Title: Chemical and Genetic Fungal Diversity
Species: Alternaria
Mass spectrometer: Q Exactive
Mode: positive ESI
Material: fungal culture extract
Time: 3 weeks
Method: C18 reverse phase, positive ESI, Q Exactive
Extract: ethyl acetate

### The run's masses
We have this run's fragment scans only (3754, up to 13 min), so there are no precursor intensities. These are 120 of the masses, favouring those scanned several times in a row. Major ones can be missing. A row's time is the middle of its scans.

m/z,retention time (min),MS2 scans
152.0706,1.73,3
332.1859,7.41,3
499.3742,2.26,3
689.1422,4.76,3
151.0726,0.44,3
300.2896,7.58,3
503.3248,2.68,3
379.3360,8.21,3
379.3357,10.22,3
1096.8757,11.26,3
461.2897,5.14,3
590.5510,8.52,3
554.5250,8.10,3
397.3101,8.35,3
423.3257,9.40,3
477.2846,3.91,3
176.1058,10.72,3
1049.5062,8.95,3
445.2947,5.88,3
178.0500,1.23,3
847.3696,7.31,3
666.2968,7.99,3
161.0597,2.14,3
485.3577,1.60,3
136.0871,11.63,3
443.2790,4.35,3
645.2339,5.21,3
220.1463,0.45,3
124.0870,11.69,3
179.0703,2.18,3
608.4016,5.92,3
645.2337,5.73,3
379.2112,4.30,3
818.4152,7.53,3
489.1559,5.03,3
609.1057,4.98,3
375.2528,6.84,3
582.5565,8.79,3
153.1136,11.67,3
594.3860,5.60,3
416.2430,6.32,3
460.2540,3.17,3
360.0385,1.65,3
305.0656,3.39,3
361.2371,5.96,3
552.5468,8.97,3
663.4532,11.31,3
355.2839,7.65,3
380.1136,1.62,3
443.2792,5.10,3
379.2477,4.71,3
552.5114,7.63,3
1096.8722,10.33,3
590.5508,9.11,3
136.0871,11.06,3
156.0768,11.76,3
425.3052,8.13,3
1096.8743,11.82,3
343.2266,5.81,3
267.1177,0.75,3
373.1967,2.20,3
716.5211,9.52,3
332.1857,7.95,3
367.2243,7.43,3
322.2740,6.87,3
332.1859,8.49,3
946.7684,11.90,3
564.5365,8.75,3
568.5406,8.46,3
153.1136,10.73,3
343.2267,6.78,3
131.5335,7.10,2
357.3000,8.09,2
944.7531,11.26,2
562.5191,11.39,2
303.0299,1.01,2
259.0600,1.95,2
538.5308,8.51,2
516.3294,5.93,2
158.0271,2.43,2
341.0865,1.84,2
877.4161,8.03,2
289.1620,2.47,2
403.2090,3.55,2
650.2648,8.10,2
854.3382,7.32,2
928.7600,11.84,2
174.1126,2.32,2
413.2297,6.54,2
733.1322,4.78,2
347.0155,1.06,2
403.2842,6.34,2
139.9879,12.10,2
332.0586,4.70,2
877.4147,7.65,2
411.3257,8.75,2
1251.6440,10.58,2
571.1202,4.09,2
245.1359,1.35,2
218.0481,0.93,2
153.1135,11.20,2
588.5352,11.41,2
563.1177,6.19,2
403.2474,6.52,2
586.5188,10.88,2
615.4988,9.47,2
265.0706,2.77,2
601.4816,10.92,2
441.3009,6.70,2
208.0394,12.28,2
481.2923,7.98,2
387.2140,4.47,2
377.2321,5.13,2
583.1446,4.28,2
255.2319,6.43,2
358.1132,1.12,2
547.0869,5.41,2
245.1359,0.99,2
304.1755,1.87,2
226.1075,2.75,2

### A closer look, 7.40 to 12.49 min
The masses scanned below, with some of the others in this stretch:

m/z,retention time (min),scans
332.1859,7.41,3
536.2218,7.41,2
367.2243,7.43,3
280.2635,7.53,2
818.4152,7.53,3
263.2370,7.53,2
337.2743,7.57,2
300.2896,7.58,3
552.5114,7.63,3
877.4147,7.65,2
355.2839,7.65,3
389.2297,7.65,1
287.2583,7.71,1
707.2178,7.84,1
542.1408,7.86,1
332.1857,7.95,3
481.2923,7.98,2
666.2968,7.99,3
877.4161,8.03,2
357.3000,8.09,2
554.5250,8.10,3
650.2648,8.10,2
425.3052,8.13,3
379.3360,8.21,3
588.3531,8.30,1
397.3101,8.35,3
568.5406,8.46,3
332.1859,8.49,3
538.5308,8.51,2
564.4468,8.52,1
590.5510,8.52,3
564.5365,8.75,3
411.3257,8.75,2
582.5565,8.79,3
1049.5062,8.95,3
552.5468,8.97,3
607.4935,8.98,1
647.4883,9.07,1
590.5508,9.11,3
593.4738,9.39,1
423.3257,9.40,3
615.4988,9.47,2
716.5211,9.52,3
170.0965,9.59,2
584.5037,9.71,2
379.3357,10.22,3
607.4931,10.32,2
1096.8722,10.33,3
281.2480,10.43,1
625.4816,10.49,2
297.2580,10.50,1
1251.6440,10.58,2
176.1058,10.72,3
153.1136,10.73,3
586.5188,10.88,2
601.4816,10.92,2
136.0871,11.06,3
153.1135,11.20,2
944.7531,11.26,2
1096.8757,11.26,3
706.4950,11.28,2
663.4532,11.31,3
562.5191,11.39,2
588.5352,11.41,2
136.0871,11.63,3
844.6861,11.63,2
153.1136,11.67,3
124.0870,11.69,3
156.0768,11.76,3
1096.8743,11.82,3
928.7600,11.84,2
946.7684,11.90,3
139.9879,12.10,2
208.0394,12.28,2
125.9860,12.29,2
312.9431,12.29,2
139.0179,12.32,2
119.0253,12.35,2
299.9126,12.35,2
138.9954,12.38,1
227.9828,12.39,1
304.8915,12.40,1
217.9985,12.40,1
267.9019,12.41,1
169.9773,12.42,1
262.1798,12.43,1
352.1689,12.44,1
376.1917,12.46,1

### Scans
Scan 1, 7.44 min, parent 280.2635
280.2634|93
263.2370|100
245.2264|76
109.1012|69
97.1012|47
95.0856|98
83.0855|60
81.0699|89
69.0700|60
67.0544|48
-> Tentatively the lipid FA 18:2 amide (C18H33NO, [M+H]+).
Peak assignments:
m/z 67.0544 C5H7+
m/z 69.0700 C5H9+
m/z 81.0699 C6H9+
m/z 83.0855 C6H11+
m/z 95.0856 C7H11+
m/z 97.1012 C7H13+
m/z 109.1012 C8H13+
m/z 245.2264 C18H29+ (H2O + NH3 lost)
m/z 263.2370 C18H31O+ (NH3 lost)
m/z 280.2634 C18H34NO+ (precursor)

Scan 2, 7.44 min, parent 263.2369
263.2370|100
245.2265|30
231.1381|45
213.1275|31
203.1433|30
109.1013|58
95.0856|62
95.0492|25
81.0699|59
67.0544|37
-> Composition C18H31O+; not identified further. May be an in-source fragment.
Peak assignments:
m/z 67.0544 C5H7+
m/z 81.0699 C6H9+
m/z 95.0492 C6H7O+
m/z 95.0856 C7H11+
m/z 109.1013 C8H13+
m/z 245.2265 C18H29+ (H2O lost)
m/z 263.2370 C18H31O+ (precursor)

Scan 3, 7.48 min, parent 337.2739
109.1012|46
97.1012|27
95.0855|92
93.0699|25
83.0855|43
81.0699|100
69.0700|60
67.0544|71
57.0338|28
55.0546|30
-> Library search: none. Formula: undetermined. Low-mass fragments fit 109.1012 C8H13+, 97.1012 C7H13+, 95.0855 C7H11+, 93.0699 C7H9+, 83.0855 C6H11+, 81.0699 C6H9+, 69.0700 C5H9+, 67.0544 C5H7+, 57.0338 C3H5O+, 55.0546 C4H7+.

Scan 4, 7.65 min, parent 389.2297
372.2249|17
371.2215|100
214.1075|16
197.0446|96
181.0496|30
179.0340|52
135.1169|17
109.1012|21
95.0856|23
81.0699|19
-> Tentative composition C21H34NaO5+. This ion alone may not settle the call.
Peak assignments:
m/z 81.0699 C6H9+
m/z 95.0856 C7H11+
m/z 109.1012 C8H13+
m/z 135.1169 C10H15+
m/z 179.0340 C9H7O4+
m/z 181.0496 C9H9O4+
m/z 197.0446 C9H9O5+

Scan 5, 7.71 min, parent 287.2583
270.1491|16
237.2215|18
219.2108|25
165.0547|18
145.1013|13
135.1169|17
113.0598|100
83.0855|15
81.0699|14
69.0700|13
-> Ion C17H35O3+, likely [M+H]+ of C17H34O3; structure open.
Possible structures for C17H34O3 [M+H]+ (probability):
methyl 9-hydroxyhexadecanoate, CCCCCCCC(O)CCCCCCCC(=O)OC (6%)
Methyl 16-hydroxyhexadecanoate, COC(=O)CCCCCCCCCCCCCCCO (5%)
none of these (89%)
Peak assignments:
m/z 69.0700 C5H9+
m/z 81.0699 C6H9+
m/z 83.0855 C6H11+
m/z 113.0598 C6H9O2+
m/z 135.1169 C10H15+
m/z 219.2108 C16H27+
m/z 237.2215 C16H29O+

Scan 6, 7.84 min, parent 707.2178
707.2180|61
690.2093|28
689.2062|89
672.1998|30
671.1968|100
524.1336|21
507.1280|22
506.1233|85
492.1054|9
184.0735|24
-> Best formula C37H29F3N8O2S as [M+H]+; not identified further.
Peak assignments:
m/z 671.1968 C37H26F3N8S+ (2 H2O lost)
m/z 689.2062 C37H28F3N8OS+ (H2O lost)
m/z 707.2180 C37H30F3N8O2S+ (precursor)

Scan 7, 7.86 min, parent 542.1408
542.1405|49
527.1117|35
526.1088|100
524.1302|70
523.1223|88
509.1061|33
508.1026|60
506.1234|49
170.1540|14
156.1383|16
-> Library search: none. Tentative formulas, best first: C25H24N3O11+ 0.65. The first would be C25H23N3O11 as [M+H]+. Under C25H24N3O11+: assigned ions: 526.1088 C24H20N3O11+, 524.1302 C25H22N3O10+. Mass differences fit H2O to 524.1302.

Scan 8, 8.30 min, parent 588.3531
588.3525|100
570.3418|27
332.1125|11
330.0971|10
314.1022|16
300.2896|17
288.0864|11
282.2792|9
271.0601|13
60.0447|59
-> Tentative composition C33H50NO8+.
Peak assignments:
m/z 60.0447 C2H6NO+
m/z 271.0601 C15H11O5+
m/z 282.2792 C18H36NO+
m/z 288.0864 C15H14NO5+
m/z 300.2896 C18H38NO2+
m/z 314.1022 C17H16NO5+
m/z 330.0971 C17H16NO6+
m/z 332.1125 C17H18NO6+
m/z 570.3418 C33H48NO7+ (H2O lost)
m/z 588.3525 C33H50NO8+ (precursor)

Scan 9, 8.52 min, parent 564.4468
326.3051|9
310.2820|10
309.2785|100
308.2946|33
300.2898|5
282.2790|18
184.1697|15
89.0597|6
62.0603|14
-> Composition C30H62NO8+; not identified further.
Peak assignments:
m/z 184.1697 C11H22NO+
m/z 282.2790 C18H36NO+
m/z 300.2898 C18H38NO2+
m/z 308.2946 C20H38NO+
m/z 309.2785 C20H37O2+
m/z 326.3051 C20H40NO2+

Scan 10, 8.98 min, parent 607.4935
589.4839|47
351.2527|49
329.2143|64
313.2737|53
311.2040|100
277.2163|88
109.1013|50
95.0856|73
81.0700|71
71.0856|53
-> Composition C37H67O6+; not identified further.
Peak assignments:
m/z 71.0856 C5H11+
m/z 81.0700 C6H9+
m/z 95.0856 C7H11+
m/z 109.1013 C8H13+
m/z 277.2163 C18H29O2+
m/z 313.2737 C19H37O3+
m/z 351.2527 C21H35O4+
m/z 589.4839 C37H65O5+ (H2O lost)

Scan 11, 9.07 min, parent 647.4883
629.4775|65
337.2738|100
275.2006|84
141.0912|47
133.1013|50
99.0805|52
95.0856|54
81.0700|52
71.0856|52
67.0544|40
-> Tentative composition C39H67O7+. This ion alone may not settle the call.
Peak assignments:
m/z 67.0544 C5H7+
m/z 71.0856 C5H11+
m/z 81.0700 C6H9+
m/z 95.0856 C7H11+
m/z 99.0805 C6H11O+
m/z 133.1013 C10H13+
m/z 141.0912 C8H13O2+
m/z 275.2006 C18H27O2+
m/z 337.2738 C21H37O3+
m/z 629.4775 C39H65O6+ (H2O lost)

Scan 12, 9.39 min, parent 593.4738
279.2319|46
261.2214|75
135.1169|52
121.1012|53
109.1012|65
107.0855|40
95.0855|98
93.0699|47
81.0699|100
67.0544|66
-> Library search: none. Tentative formulas, best first: C31H65N2O8+ 0.15. Low-mass fragments fit 135.1169 C10H15+, 121.1012 C9H13+, 109.1012 C8H13+, 107.0855 C8H11+, 95.0855 C7H11+, 93.0699 C7H9+, 81.0699 C6H9+, 67.0544 C5H7+.

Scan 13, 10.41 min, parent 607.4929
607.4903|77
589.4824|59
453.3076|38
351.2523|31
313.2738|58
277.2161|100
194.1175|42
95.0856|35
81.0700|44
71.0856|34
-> Tentative composition C37H67O6+.
Peak assignments:
m/z 71.0856 C5H11+
m/z 81.0700 C6H9+
m/z 95.0856 C7H11+
m/z 277.2161 C18H29O2+
m/z 313.2738 C19H37O3+
m/z 351.2523 C21H35O4+
m/z 589.4824 C37H65O5+ (H2O lost)
m/z 607.4903 C37H67O6+ (precursor)

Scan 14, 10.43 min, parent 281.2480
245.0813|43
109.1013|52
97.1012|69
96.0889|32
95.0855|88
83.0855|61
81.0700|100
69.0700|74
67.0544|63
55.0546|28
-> Composition C18H33O2+; not identified further. Class: Fatty Acyls.
Peak assignments:
m/z 55.0546 C4H7+
m/z 67.0544 C5H7+
m/z 69.0700 C5H9+
m/z 81.0700 C6H9+
m/z 83.0855 C6H11+
m/z 95.0855 C7H11+
m/z 97.1012 C7H13+
m/z 109.1013 C8H13+

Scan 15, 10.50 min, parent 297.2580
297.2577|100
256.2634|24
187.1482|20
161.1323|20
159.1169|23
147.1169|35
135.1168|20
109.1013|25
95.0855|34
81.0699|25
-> Composition C22H33+; not identified further.
Peak assignments:
m/z 81.0699 C6H9+
m/z 95.0855 C7H11+
m/z 109.1013 C8H13+
m/z 135.1168 C10H15+
m/z 147.1169 C11H15+
m/z 159.1169 C12H15+
m/z 161.1323 C12H17+
m/z 187.1482 C14H19+
m/z 297.2577 C22H33+ (precursor)

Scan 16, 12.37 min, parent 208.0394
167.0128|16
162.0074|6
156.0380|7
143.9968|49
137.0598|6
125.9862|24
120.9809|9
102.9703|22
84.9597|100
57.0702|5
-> Reads as calcium adduct ion (CaC7H10N3O2+).

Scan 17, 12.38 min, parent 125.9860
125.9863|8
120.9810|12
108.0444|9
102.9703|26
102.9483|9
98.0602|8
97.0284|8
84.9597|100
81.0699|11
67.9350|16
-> Reads as calcium adduct ion (CaC3H4NO2+).

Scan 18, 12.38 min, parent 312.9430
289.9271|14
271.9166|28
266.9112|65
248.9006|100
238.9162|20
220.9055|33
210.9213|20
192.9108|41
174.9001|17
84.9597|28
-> Reads as inorganic or metal-containing ion.

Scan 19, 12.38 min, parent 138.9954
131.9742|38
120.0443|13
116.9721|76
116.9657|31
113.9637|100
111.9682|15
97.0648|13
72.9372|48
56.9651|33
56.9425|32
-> Reads as inorganic or metal-containing ion.

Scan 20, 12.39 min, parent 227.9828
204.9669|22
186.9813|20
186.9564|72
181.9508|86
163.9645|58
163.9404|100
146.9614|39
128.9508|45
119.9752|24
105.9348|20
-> Reads as inorganic or metal-containing ion.

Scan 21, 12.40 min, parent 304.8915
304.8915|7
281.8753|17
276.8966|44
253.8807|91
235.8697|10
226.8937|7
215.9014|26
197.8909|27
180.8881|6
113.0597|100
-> Reads as inorganic or metal-containing ion.

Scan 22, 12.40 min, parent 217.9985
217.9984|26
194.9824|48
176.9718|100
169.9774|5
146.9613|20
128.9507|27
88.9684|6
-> Reads as inorganic or metal-containing ion.

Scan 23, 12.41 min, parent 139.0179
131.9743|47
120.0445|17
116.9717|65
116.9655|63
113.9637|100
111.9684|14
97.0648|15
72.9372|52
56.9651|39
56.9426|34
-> Reads as inorganic or metal-containing ion.

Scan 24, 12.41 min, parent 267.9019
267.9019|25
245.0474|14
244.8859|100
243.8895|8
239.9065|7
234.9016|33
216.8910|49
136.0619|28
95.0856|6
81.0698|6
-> Reads as inorganic or metal-containing ion.

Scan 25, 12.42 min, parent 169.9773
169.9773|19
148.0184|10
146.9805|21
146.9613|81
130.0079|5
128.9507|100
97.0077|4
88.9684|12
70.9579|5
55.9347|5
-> Reads as inorganic or metal-containing ion.

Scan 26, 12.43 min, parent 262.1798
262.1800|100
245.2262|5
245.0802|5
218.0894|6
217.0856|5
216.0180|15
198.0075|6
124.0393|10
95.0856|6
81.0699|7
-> Ion C16H24NO2+, likely [M+H]+ of C16H23NO2; structure open. A better scan would help confirm this.
Possible structures for C16H23NO2 [M+H]+ (probability):
deoxy-PF1140, CC1CC(C)C2c3c(ccnc3O)OC(C)C2(C)C1 (7%)
C=CC1(C)CC(C)CC(C)C1c1c(O)cc[nH]c1=O (6%)
CCC1CC(CC)C2C3CC(c4c(O)[nH]c(O)c43)C12 (3%)
none of these (84%)
Peak assignments:
m/z 81.0699 C6H9+
m/z 95.0856 C7H11+
m/z 124.0393 C6H6NO2+
m/z 262.1800 C16H24NO2+ (precursor)

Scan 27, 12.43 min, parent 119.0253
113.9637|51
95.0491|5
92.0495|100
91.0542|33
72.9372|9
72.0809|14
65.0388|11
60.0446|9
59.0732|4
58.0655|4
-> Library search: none. Formula: undetermined.

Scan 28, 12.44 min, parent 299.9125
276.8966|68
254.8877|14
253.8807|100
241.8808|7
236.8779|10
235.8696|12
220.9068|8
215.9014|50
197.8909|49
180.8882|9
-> Reads as inorganic or metal-containing ion.

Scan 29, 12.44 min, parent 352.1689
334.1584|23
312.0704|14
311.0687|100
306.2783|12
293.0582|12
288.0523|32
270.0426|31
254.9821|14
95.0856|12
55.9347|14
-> Reads as iron adduct ion (FeC18H32O3+).

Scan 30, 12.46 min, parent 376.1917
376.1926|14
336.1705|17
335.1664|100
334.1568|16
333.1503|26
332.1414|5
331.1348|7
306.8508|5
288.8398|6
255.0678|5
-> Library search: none. Tentative formulas, best first: C21H27FNO4+ 0.12.

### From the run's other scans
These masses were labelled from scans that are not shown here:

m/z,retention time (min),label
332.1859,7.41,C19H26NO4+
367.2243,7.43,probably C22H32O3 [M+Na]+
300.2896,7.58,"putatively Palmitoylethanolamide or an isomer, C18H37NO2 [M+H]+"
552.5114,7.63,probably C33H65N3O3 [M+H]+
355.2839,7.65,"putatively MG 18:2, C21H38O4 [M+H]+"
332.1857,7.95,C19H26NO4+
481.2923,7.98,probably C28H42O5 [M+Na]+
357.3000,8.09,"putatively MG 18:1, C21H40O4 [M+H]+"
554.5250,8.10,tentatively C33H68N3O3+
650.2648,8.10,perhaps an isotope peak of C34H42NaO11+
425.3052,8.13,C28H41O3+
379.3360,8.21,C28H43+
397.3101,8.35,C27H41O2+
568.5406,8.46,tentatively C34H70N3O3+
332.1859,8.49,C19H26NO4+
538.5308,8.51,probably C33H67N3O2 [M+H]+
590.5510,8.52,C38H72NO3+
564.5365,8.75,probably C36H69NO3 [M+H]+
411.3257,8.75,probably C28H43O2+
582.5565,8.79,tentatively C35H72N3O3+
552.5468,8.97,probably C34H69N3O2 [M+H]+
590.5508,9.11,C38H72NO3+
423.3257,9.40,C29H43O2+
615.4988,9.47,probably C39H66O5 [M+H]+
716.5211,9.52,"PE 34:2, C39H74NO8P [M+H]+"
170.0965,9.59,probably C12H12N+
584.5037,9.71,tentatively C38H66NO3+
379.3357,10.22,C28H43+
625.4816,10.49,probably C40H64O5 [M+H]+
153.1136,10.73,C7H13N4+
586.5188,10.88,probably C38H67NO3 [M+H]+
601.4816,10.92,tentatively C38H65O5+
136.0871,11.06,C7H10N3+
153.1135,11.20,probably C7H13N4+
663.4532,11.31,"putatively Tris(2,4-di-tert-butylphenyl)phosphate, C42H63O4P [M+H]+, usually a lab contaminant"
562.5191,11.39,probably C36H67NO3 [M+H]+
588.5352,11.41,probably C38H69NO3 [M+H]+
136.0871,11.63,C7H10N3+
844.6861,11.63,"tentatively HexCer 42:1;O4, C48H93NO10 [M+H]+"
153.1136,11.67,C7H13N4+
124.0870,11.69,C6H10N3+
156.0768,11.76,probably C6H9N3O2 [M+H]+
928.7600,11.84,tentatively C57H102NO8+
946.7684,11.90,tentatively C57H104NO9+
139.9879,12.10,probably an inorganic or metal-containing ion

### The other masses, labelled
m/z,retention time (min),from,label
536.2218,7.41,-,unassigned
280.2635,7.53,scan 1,"tentatively FA 18:2 amide, C18H33NO [M+H]+"
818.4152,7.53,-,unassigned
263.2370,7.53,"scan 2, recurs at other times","C18H31O+ (perhaps background, or a peak's tail)"
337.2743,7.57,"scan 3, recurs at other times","unassigned (perhaps background, or a peak's tail)"
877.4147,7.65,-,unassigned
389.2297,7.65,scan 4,tentatively C21H34NaO5+
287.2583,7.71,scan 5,probably C17H34O3 [M+H]+
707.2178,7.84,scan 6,probably C37H29F3N8O2S [M+H]+
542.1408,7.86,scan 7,unassigned
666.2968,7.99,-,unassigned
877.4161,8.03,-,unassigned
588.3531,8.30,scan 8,tentatively C33H50NO8+
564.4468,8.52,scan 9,C30H62NO8+
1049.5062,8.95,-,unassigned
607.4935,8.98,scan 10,C37H67O6+
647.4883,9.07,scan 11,tentatively C39H67O7+
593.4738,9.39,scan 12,unassigned
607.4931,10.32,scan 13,tentatively C37H67O6+
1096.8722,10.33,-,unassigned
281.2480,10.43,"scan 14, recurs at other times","C18H33O2+ (perhaps background, or a peak's tail)"
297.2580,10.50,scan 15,C22H33+
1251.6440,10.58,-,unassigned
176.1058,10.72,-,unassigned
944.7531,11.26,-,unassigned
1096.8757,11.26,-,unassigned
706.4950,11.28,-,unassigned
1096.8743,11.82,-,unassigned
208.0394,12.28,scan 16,probably a calcium adduct ion
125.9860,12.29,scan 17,probably a calcium adduct ion
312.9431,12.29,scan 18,probably an inorganic or metal-containing ion
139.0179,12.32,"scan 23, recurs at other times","probably an inorganic or metal-containing ion (perhaps background, or a peak's tail)"
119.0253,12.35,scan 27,unassigned
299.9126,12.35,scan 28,probably an inorganic or metal-containing ion
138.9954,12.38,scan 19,probably an inorganic or metal-containing ion
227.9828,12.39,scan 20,probably an inorganic or metal-containing ion
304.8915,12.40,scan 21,probably an inorganic or metal-containing ion
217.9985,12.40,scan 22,probably an inorganic or metal-containing ion
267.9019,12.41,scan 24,probably an inorganic or metal-containing ion
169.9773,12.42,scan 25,probably an inorganic or metal-containing ion
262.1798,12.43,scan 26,probably C16H23NO2 [M+H]+
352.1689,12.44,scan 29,probably an iron adduct ion
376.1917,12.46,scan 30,unassigned